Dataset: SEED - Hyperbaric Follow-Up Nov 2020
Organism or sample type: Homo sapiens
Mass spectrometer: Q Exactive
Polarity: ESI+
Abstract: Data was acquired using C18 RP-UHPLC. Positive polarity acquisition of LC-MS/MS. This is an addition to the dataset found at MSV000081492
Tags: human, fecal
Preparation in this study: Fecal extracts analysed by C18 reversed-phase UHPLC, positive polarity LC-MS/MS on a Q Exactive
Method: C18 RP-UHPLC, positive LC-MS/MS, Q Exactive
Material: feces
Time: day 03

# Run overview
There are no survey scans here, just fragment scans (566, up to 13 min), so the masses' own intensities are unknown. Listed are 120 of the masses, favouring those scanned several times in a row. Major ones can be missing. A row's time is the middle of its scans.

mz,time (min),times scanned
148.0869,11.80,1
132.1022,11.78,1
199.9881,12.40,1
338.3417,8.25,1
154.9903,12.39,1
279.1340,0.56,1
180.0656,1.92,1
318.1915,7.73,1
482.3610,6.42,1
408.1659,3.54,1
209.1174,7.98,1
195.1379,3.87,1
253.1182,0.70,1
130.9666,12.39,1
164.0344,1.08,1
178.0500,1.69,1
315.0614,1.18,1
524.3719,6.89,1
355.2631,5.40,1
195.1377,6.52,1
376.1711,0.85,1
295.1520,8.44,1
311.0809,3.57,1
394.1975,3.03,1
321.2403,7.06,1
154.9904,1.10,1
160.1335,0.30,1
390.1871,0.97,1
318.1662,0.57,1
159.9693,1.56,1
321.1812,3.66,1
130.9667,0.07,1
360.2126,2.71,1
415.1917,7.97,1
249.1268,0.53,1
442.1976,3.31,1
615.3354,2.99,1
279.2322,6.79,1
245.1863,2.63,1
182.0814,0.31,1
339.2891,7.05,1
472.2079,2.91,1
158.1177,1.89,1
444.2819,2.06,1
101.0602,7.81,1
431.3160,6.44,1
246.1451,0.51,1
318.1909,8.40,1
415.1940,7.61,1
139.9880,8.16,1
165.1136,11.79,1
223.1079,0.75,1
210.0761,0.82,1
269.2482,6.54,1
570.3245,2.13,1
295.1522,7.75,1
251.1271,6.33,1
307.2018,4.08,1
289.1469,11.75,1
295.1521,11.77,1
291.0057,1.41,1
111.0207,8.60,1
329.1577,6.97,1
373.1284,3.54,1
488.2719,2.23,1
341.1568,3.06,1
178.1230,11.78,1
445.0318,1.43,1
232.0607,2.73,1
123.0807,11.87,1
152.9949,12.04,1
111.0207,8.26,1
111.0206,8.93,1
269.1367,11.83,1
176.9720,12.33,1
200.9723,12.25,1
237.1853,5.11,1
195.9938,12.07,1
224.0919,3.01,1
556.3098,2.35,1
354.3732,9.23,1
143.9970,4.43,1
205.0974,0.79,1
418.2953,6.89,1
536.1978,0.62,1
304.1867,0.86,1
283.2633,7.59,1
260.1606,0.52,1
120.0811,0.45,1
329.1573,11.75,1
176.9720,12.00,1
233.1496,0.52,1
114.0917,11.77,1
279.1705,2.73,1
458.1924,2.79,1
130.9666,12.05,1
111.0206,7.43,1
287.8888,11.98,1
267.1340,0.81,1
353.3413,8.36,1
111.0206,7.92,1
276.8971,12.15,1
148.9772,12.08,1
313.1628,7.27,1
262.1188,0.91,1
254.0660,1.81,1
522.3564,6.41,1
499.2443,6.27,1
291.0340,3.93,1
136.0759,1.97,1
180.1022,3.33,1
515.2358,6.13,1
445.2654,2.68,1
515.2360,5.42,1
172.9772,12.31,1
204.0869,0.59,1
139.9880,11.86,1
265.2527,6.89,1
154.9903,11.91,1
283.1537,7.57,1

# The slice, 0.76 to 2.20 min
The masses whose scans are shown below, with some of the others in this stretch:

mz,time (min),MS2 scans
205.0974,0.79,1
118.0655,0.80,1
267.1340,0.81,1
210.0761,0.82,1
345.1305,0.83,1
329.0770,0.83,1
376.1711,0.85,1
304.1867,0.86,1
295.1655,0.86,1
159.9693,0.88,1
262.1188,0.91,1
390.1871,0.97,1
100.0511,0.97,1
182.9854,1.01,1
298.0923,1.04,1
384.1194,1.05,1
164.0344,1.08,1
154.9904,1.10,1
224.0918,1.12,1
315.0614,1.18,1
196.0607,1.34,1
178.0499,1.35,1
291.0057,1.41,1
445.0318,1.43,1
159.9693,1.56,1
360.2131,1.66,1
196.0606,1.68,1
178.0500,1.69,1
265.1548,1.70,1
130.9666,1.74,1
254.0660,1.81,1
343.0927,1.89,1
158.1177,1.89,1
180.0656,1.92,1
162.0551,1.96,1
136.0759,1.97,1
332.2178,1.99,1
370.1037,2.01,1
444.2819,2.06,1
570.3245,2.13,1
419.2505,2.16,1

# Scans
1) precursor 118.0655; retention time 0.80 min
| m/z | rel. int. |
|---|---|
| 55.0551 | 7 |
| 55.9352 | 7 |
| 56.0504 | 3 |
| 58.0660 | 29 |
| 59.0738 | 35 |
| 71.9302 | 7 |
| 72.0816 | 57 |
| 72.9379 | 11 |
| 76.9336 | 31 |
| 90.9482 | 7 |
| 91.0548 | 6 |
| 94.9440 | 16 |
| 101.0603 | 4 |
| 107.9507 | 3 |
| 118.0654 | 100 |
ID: Composition C8H8N+; not identified further. A better scan would help confirm this.

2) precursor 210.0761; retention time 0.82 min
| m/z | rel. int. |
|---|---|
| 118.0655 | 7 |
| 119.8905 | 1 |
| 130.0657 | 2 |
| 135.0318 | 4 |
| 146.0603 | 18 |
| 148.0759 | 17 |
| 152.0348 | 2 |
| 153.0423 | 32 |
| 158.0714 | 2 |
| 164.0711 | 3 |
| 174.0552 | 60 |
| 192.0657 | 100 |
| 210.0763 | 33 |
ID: C10H12NO4+; most likely C10H11NO4 as [M+H]+. No structure assigned. Estimated probability 0.94.
Fragment ions:
- m/z 210.0763 C10H12NO4+ (precursor)
- m/z 192.0657 C10H10NO3+ loss of H2O
- m/z 174.0552 C10H8NO2+ loss of 2 H2O
- m/z 153.0423 C7H7NO3+•
- m/z 148.0759 C9H10NO+ loss of CH2O3
- m/z 146.0603 C9H8NO+ loss of CH2O2 + H2O
- m/z 118.0655 C8H8N+ loss of C2H4O4
Ranked candidates for C10H11NO4 [M+H]+:
- CC(=O)CNc1cc(C(=O)O)ccc1O 0.24
- other 0.76

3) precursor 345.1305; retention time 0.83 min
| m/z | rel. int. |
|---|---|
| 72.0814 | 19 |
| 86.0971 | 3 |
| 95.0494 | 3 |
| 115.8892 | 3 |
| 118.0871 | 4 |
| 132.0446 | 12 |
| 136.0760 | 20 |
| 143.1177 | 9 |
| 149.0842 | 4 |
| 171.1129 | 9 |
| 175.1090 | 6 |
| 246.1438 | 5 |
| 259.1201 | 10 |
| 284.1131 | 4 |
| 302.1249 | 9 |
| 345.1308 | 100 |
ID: Mass differences fit HNCO to 302.1249. Low-mass fragments fit 171.1129 C8H15N2O2+, 136.0760 C8H10NO+, 118.0871 C5H12NO2+, 95.0494 C6H7O+, 86.0971 C5H12N+, 72.0814 C4H10N+. Possible markers: 136.0760 (tyrosine immonium). Formula candidates: C15H17N6O4+ 0.10.

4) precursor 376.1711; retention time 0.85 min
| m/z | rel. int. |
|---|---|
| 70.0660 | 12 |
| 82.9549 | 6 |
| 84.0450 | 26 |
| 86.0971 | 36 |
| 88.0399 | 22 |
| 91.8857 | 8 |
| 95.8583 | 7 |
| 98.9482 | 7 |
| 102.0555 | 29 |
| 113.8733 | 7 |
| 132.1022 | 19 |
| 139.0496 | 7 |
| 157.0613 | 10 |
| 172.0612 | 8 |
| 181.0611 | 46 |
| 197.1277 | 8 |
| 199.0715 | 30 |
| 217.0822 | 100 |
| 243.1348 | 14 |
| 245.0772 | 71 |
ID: C15H26N3O8+; most likely C15H25N3O8 as [M+H]+. No structure assigned. Estimated probability 0.97. Likely class: Polypeptides.
Fragment ions:
- m/z 245.0772 C9H13N2O6+
- m/z 243.1348 C11H19N2O4+
- m/z 217.0822 C8H13N2O5+
- m/z 199.0715 C8H11N2O4+
- m/z 181.0611 C8H9N2O3+
- m/z 172.0612 C7H10NO4+
- m/z 157.0613 C6H9N2O3+
- m/z 139.0496 C6H7N2O2+
- m/z 132.1022 C6H14NO2+
- m/z 102.0555 C4H8NO2+
- m/z 88.0399 C3H6NO2+
- m/z 86.0971 C5H12N+
- m/z 84.0450 C4H6NO+
- m/z 70.0660 C4H8N+
Ranked candidates for C15H25N3O8 [M+H]+:
- Asp-Glu-Leu, CC(C)CC(NC(=O)C(CCC(=O)O)NC(=O)C(N)CC(=O)O)C(=O)O 0.10
- Asp-Glu-Ile, CCC(C)C(NC(=O)C(CCC(=O)O)NC(=O)C(N)CC(=O)O)C(=O)O 0.07
- Glu-Asp-Ile, CCC(C)C(NC(=O)C(CC(=O)O)NC(=O)C(N)CCC(=O)O)C(=O)O 0.04
- other 0.79

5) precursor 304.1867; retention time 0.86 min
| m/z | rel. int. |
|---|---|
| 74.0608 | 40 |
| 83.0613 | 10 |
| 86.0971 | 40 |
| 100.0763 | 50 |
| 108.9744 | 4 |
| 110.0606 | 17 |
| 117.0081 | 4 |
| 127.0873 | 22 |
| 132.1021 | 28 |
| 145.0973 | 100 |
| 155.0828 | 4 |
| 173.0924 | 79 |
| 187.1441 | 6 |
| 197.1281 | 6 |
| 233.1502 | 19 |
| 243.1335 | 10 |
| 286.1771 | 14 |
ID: C13H26N3O5+; most likely C13H25N3O5 as [M+H]+. No structure assigned. Estimated probability 0.99. Likely class: Polypeptides.
Fragment ions:
- m/z 286.1771 C13H24N3O4+ loss of H2O
- m/z 243.1335 C11H19N2O4+ loss of C2H7NO
- m/z 233.1502 C10H21N2O4+ loss of C3H5NO
- m/z 197.1281 C10H17N2O2+
- m/z 187.1441 C9H19N2O2+
- m/z 173.0924 C7H13N2O3+
- m/z 155.0828 C7H11N2O2+
- m/z 145.0973 C6H13N2O2+
- m/z 132.1021 C6H14NO2+
- m/z 127.0873 C6H11N2O+
- m/z 110.0606 C6H8NO+
- m/z 100.0763 C5H10NO+
- m/z 86.0971 C5H12N+
- m/z 83.0613 C4H7N2+
- m/z 74.0608 C3H8NO+
Ranked candidates for C13H25N3O5 [M+H]+:
- Ala-Thr-Leu, CC(C)CC(NC(=O)C(NC(=O)C(C)N)C(C)O)C(=O)O 0.11
- Thr-Ala-Leu, CC(C)CC(NC(=O)C(C)NC(=O)C(N)C(C)O)C(=O)O 0.06
- Ala-Thr-Ile, CCC(C)C(NC(=O)C(NC(=O)C(C)N)C(C)O)C(=O)O 0.04
- other 0.79

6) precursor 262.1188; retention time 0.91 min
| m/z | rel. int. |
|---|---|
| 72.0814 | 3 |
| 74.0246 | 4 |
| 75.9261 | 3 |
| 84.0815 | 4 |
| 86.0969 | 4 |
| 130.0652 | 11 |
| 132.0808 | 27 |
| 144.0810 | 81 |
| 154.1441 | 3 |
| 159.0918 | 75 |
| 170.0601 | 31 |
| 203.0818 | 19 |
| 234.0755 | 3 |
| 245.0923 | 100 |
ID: Putatively Trp-gly (C13H15N3O3, [M+H]+): NC(Cc1c[nH]c2ccccc12)C(=O)NCC(=O)O. Compound class: Organic acids and derivatives > Carboxylic acids and derivatives.
Fragment ions:
- m/z 245.0923 C13H13N2O3+ loss of NH3
- m/z 203.0818 C11H11N2O2+ loss of C2H5NO
- m/z 170.0601 C11H8NO+ loss of C2H8N2O2
- m/z 159.0918 C10H11N2+ tryptophan immonium
- m/z 144.0810 C10H10N+
- m/z 132.0808 C9H10N+ (*Cc1c[nH]c2ccccc12)
- m/z 130.0652 C9H8N+ indolylmethyl (quinolinium)
- m/z 74.0246 C2H4NO2+

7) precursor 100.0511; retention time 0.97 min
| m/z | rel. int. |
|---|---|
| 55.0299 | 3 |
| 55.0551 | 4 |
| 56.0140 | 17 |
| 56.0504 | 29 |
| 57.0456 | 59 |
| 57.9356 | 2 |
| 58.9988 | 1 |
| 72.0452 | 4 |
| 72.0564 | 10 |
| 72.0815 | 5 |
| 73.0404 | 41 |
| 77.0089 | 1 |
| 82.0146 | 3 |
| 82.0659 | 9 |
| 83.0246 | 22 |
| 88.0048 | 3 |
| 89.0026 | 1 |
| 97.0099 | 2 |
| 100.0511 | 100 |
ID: C3H6N3O+; most likely C3H5N3O as [M+H]+. No structure assigned. Estimated probability 0.92.
Fragment ions:
- m/z 100.0511 C3H6N3O+ (precursor)
- m/z 83.0246 C3H3N2O+ loss of NH3
- m/z 73.0404 C2H5N2O+ loss of HCN
- m/z 57.0456 C2H5N2+ loss of HNCO
- m/z 56.0140 C2H2NO+ loss of CH4N2
- m/z 55.0299 C2H3N2+ loss of CH3NO

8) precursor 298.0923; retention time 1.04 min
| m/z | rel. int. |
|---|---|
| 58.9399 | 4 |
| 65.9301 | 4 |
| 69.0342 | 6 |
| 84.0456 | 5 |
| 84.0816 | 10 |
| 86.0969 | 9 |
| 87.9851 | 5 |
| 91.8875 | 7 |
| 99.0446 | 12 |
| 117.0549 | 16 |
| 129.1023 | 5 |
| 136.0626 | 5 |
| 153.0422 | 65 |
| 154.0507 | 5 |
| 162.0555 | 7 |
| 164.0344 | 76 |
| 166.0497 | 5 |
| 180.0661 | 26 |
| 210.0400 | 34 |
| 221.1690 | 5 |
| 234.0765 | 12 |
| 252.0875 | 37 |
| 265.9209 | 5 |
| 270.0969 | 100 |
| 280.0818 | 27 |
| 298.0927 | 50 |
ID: C13H16NO7+; most likely C13H15NO7 as [M+H]+. No structure assigned. Estimated probability 0.79.
Fragment ions:
- m/z 298.0927 C13H16NO7+ (precursor)
- m/z 280.0818 C13H14NO6+ loss of H2O
- m/z 270.0969 C12H16NO6+ loss of CO
- m/z 252.0875 C12H14NO5+ loss of CH2O2
- m/z 234.0765 C12H12NO4+ loss of CH2O2 + H2O
- m/z 210.0400 C9H8NO5+ loss of C4H8O2
- m/z 180.0661 C9H10NO3+
- m/z 166.0497 C8H8NO3+
- m/z 164.0344 C8H6NO3+
- m/z 162.0555 C9H8NO2+
- m/z 154.0507 C7H8NO3+
- m/z 153.0422 C7H7NO3+•
- m/z 117.0549 C5H9O3+
- m/z 99.0446 C5H7O2+
- m/z 86.0969 C5H12N+
- m/z 84.0816 C5H10N+
- m/z 69.0342 C4H5O+

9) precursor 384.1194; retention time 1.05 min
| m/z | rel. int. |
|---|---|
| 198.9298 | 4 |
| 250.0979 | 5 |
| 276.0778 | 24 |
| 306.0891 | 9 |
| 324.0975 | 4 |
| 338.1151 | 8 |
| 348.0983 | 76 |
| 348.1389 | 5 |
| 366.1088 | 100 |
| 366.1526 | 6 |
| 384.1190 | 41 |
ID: C19H18N3O6+; most likely C19H17N3O6 as [M+H]+. No structure assigned. Estimated probability 0.79.
Fragment ions:
- m/z 384.1190 C19H18N3O6+ (precursor)
- m/z 366.1088 C19H16N3O5+ loss of H2O
- m/z 348.0983 C19H14N3O4+ loss of 2 H2O
- m/z 338.1151 C18H16N3O4+ loss of CH2O2
- m/z 276.0778 C16H10N3O2+
- m/z 250.0979 C15H12N3O+

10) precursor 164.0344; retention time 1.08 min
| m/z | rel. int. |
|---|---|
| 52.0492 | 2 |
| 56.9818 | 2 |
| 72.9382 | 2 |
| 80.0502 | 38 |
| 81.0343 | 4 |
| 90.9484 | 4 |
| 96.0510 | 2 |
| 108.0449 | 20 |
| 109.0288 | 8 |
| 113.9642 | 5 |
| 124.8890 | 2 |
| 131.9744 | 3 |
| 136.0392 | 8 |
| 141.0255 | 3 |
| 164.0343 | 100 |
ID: Composition C8H6NO3+; not identified further. Estimated probability 1.00.
Fragment ions:
- m/z 164.0343 C8H6NO3+ (precursor)
- m/z 136.0392 C7H6NO2+ loss of CO
- m/z 109.0288 C6H5O2+ loss of C2HNO
- m/z 108.0449 C6H6NO+ loss of C2O2
- m/z 81.0343 C5H5O+ loss of C3HNO2
- m/z 80.0502 C5H6N+ loss of C3O3
Ranked candidates for C8H5NO3 [M+H]+:
- 5-(1,3-oxazol-5-yl)furan-2-carbaldehyde, O=Cc1ccc(-c2cnco2)o1 0.08
- 6-hydroxy-1,3-benzoxazole-2-carbaldehyde, O=Cc1nc2ccc(O)cc2o1 0.04
- 2-(furan-2-yl)-1,3-oxazole-4-carbaldehyde, O=Cc1coc(-c2ccco2)n1 0.03
- other 0.85

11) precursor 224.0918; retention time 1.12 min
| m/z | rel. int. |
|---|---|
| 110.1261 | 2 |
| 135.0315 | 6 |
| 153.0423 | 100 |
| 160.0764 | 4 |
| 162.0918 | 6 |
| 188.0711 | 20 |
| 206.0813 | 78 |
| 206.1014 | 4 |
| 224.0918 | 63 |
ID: C11H14NO4+; most likely C11H13NO4 as [M+H]+. No structure assigned. Estimated probability 0.98. Likely class: Benzene and substituted derivatives.
Fragment ions:
- m/z 224.0918 C11H14NO4+ (precursor)
- m/z 206.0813 C11H12NO3+ loss of H2O
- m/z 188.0711 C11H10NO2+ loss of 2 H2O
- m/z 162.0918 C10H12NO+ loss of CH2O3
- m/z 160.0764 C10H10NO+ loss of CH2O2 + H2O
- m/z 153.0423 C7H7NO3+•

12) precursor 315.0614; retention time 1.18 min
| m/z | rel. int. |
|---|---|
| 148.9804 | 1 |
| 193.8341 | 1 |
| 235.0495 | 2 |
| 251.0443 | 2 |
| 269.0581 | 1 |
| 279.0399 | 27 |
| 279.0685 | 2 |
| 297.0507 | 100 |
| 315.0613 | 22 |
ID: C15H11N2O6+; most likely C15H10N2O6 as [M+H]+. No structure assigned. Estimated probability 0.95.
Fragment ions:
- m/z 315.0613 C15H11N2O6+ (precursor)
- m/z 297.0507 C15H9N2O5+ loss of H2O

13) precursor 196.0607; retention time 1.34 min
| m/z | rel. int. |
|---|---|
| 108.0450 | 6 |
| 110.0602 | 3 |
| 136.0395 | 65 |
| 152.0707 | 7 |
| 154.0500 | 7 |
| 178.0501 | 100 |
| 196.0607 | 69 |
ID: C9H10NO4+; most likely C9H9NO4 as [M+H]+. No structure assigned. Estimated probability 0.97.
Fragment ions:
- m/z 196.0607 C9H10NO4+ (precursor)
- m/z 178.0501 C9H8NO3+ loss of H2O
- m/z 154.0500 C7H8NO3+ loss of C2H2O
- m/z 152.0707 C8H10NO2+ loss of CO2
- m/z 136.0395 C7H6NO2+ loss of C2H4O2
- m/z 108.0450 C6H6NO+ loss of C3H4O3

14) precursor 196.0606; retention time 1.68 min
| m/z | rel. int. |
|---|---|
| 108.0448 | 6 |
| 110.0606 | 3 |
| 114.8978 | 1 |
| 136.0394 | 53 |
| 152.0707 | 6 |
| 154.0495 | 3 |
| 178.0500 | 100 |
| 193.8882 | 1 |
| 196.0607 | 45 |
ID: C9H10NO4+; most likely C9H9NO4 as [M+H]+. No structure assigned. Estimated probability 0.97.
Fragment ions:
- m/z 196.0607 C9H10NO4+ (precursor)
- m/z 178.0500 C9H8NO3+ loss of H2O
- m/z 152.0707 C8H10NO2+ loss of CO2
- m/z 136.0394 C7H6NO2+ loss of C2H4O2
- m/z 108.0448 C6H6NO+ loss of C3H4O3

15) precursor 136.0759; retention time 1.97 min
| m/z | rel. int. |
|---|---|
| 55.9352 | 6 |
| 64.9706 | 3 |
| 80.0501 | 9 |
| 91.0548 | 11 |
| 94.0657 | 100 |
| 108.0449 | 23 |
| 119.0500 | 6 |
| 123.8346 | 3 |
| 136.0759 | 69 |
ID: Composition C8H10NO+; not identified further. Possibly formed in the source. Estimated probability 1.00.
Fragment ions:
- m/z 136.0759 C8H10NO+ (precursor)
- m/z 119.0500 C8H7O+ loss of NH3
- m/z 108.0449 C6H6NO+ loss of C2H4
- m/z 94.0657 C6H8N+ loss of C2H2O
- m/z 91.0548 C7H7+ loss of CH3NO
- m/z 80.0501 C5H6N+ loss of C3H4O

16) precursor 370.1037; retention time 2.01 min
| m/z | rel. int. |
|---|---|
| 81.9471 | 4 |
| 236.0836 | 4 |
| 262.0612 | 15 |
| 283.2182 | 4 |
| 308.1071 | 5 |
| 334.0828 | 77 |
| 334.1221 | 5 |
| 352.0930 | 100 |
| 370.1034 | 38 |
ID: C18H16N3O6+; most likely C18H15N3O6 as [M+H]+. No structure assigned. Estimated probability 0.95.
Fragment ions:
- m/z 370.1034 C18H16N3O6+ (precursor)
- m/z 352.0930 C18H14N3O5+ loss of H2O
- m/z 334.0828 C18H12N3O4+ loss of 2 H2O
- m/z 262.0612 C15H8N3O2+

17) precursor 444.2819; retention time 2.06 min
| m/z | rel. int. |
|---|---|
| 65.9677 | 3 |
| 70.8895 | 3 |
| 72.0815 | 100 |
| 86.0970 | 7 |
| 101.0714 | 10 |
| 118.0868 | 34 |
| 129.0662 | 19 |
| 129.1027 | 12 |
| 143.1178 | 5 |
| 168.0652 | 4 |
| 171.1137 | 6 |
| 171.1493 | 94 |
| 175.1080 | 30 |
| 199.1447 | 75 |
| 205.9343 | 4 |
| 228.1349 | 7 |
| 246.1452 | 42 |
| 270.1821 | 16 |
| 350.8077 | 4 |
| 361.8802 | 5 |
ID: C20H38N5O6+; most likely C20H37N5O6 as [M+H]+. No structure assigned. Estimated probability 0.99. Likely class: Polypeptides.
Fragment ions:
- m/z 270.1821 C13H24N3O3+
- m/z 246.1452 C10H20N3O4+
- m/z 228.1349 C10H18N3O3+
- m/z 199.1447 C10H19N2O2+
- m/z 175.1080 C7H15N2O3+
- m/z 171.1493 C9H19N2O+
- m/z 171.1137 C8H15N2O2+
- m/z 168.0652 C8H10NO3+
- m/z 143.1178 C7H15N2O+
- m/z 129.1027 C6H13N2O+
- m/z 129.0662 C5H9N2O2+
- m/z 118.0868 C5H12NO2+
- m/z 101.0714 C4H9N2O+
- m/z 86.0970 C5H12N+
- m/z 72.0815 C4H10N+
Ranked candidates for C20H37N5O6 [M+H]+:
- CC(NC(=O)C(NC(=O)C(N)C(C)C)C(C)C)C(=O)NCC(=O)NC(C(=O)O)C(C)C (in silico) 0.21
- other 0.79

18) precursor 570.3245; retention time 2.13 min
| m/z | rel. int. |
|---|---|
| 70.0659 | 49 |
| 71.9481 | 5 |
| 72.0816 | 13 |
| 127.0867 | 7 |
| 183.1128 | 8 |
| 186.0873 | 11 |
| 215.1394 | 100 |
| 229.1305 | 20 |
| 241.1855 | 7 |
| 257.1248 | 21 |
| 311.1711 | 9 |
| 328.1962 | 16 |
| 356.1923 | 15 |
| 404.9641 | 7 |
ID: C25H44N7O8+; most likely C25H43N7O8 as [M+H]+. No structure assigned. Estimated probability 0.91. Likely class: Polypeptides.
Fragment ions:
- m/z 257.1248 C10H17N4O4+
- m/z 229.1305 C9H17N4O3+
- m/z 215.1394 C10H19N2O3+
- m/z 186.0873 C7H12N3O3+
- m/z 183.1128 C9H15N2O2+
- m/z 127.0867 C6H11N2O+
- m/z 72.0816 C4H10N+
- m/z 70.0659 C4H8N+
Ranked candidates for C25H43N7O8 [M+H]+:
- CC(N)C(=O)NCC(=O)NCC(=O)NC(C)C(=O)NC(C(=O)N1CCCC1C(=O)NC(C(=O)O)C(C)C)C(C)C (in silico) 0.07
- CC(NC(=O)CN)C(=O)NCC(=O)NC(C)C(=O)NC(C(=O)N1CCCC1C(=O)NC(C(=O)O)C(C)C)C(C)C (in silico) 0.03
- other 0.90

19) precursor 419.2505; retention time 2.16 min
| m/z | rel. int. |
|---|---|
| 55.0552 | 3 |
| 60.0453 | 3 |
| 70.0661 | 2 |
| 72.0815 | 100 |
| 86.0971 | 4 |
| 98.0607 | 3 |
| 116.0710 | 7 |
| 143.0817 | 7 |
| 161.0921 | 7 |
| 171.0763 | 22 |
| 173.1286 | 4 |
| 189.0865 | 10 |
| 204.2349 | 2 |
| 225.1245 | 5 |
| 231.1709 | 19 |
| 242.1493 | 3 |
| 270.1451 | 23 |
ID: C18H35N4O7+; most likely C18H34N4O7 as [M+H]+. No structure assigned. Estimated probability 0.98. Likely class: Carboxylic acids and derivatives.
Fragment ions:
- m/z 270.1451 C12H20N3O4+
- m/z 231.1709 C11H23N2O3+
- m/z 225.1245 C11H17N2O3+
- m/z 189.0865 C7H13N2O4+
- m/z 173.1286 C8H17N2O2+
- m/z 171.0763 C7H11N2O3+
- m/z 161.0921 C6H13N2O3+
- m/z 143.0817 C6H11N2O2+
- m/z 116.0710 C5H10NO2+
- m/z 72.0815 C4H10N+
Ranked candidates for C18H34N4O7 [M+H]+:
- CC(C)CC(NC(=O)C(NC(=O)C(NC(=O)C(N)CO)C(C)O)C(C)C)C(=O)O 0.22
- CCC(C)C(NC(=O)C(NC(=O)C(NC(=O)C(N)CO)C(C)O)C(C)C)C(=O)O (in silico) 0.03
- other 0.75

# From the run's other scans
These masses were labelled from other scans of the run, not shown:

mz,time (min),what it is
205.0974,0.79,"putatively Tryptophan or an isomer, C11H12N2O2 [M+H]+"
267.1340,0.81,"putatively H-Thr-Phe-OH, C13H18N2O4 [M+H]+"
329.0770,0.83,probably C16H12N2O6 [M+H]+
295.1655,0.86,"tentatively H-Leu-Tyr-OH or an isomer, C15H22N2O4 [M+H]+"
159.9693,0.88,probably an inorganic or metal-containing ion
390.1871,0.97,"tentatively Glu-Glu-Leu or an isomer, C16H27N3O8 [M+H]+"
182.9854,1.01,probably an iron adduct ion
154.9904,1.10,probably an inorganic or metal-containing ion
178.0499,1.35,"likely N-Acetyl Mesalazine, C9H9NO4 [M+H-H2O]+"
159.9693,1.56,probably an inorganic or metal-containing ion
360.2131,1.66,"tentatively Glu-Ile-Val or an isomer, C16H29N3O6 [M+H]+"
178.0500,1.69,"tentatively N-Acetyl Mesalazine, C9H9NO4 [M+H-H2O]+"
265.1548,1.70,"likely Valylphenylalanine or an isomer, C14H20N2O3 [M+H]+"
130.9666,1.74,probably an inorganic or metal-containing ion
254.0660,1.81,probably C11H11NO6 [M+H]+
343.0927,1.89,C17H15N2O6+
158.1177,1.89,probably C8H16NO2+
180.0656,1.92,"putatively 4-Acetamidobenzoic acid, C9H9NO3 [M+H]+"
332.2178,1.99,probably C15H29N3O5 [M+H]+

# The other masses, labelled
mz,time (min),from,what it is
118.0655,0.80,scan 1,probably C8H8N+
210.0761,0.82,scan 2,probably C10H11NO4 [M+H]+
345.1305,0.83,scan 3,unknown
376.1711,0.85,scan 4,probably C15H25N3O8 [M+H]+
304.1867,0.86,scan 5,probably C13H25N3O5 [M+H]+
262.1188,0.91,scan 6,"putatively Trp-gly, C13H15N3O3 [M+H]+"
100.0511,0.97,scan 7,probably C3H5N3O [M+H]+
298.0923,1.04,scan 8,probably C13H15NO7 [M+H]+
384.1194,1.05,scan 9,probably C19H17N3O6 [M+H]+
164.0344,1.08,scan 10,C8H6NO3+
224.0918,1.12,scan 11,probably C11H13NO4 [M+H]+
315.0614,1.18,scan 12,probably C15H10N2O6 [M+H]+
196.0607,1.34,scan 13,probably C9H9NO4 [M+H]+
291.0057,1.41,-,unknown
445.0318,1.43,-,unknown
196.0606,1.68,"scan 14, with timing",probably [M+H]+ of the molecule that gives 178.0500 (tentatively N-Acetyl Mesalazine)
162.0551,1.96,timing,probably [M+H-H2O]+ of the molecule that gives 180.0656 (putatively 4-Acetamidobenzoic acid)
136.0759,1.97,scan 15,C8H10NO+
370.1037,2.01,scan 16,probably C18H15N3O6 [M+H]+
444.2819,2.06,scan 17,probably C20H37N5O6 [M+H]+
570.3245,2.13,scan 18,probably C25H43N7O8 [M+H]+
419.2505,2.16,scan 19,probably C18H34N4O7 [M+H]+

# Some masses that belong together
- At 1.69 min, 2 masses probably come from one molecule, tentatively N-Acetyl Mesalazine (C9H9NO4): 178.0500 [M+H-H2O]+ and 196.0606 [M+H]+.
- At 1.92 min, 2 masses probably come from one molecule, putatively 4-Acetamidobenzoic acid (C9H9NO3): 180.0656 [M+H]+ and 162.0551 [M+H-H2O]+.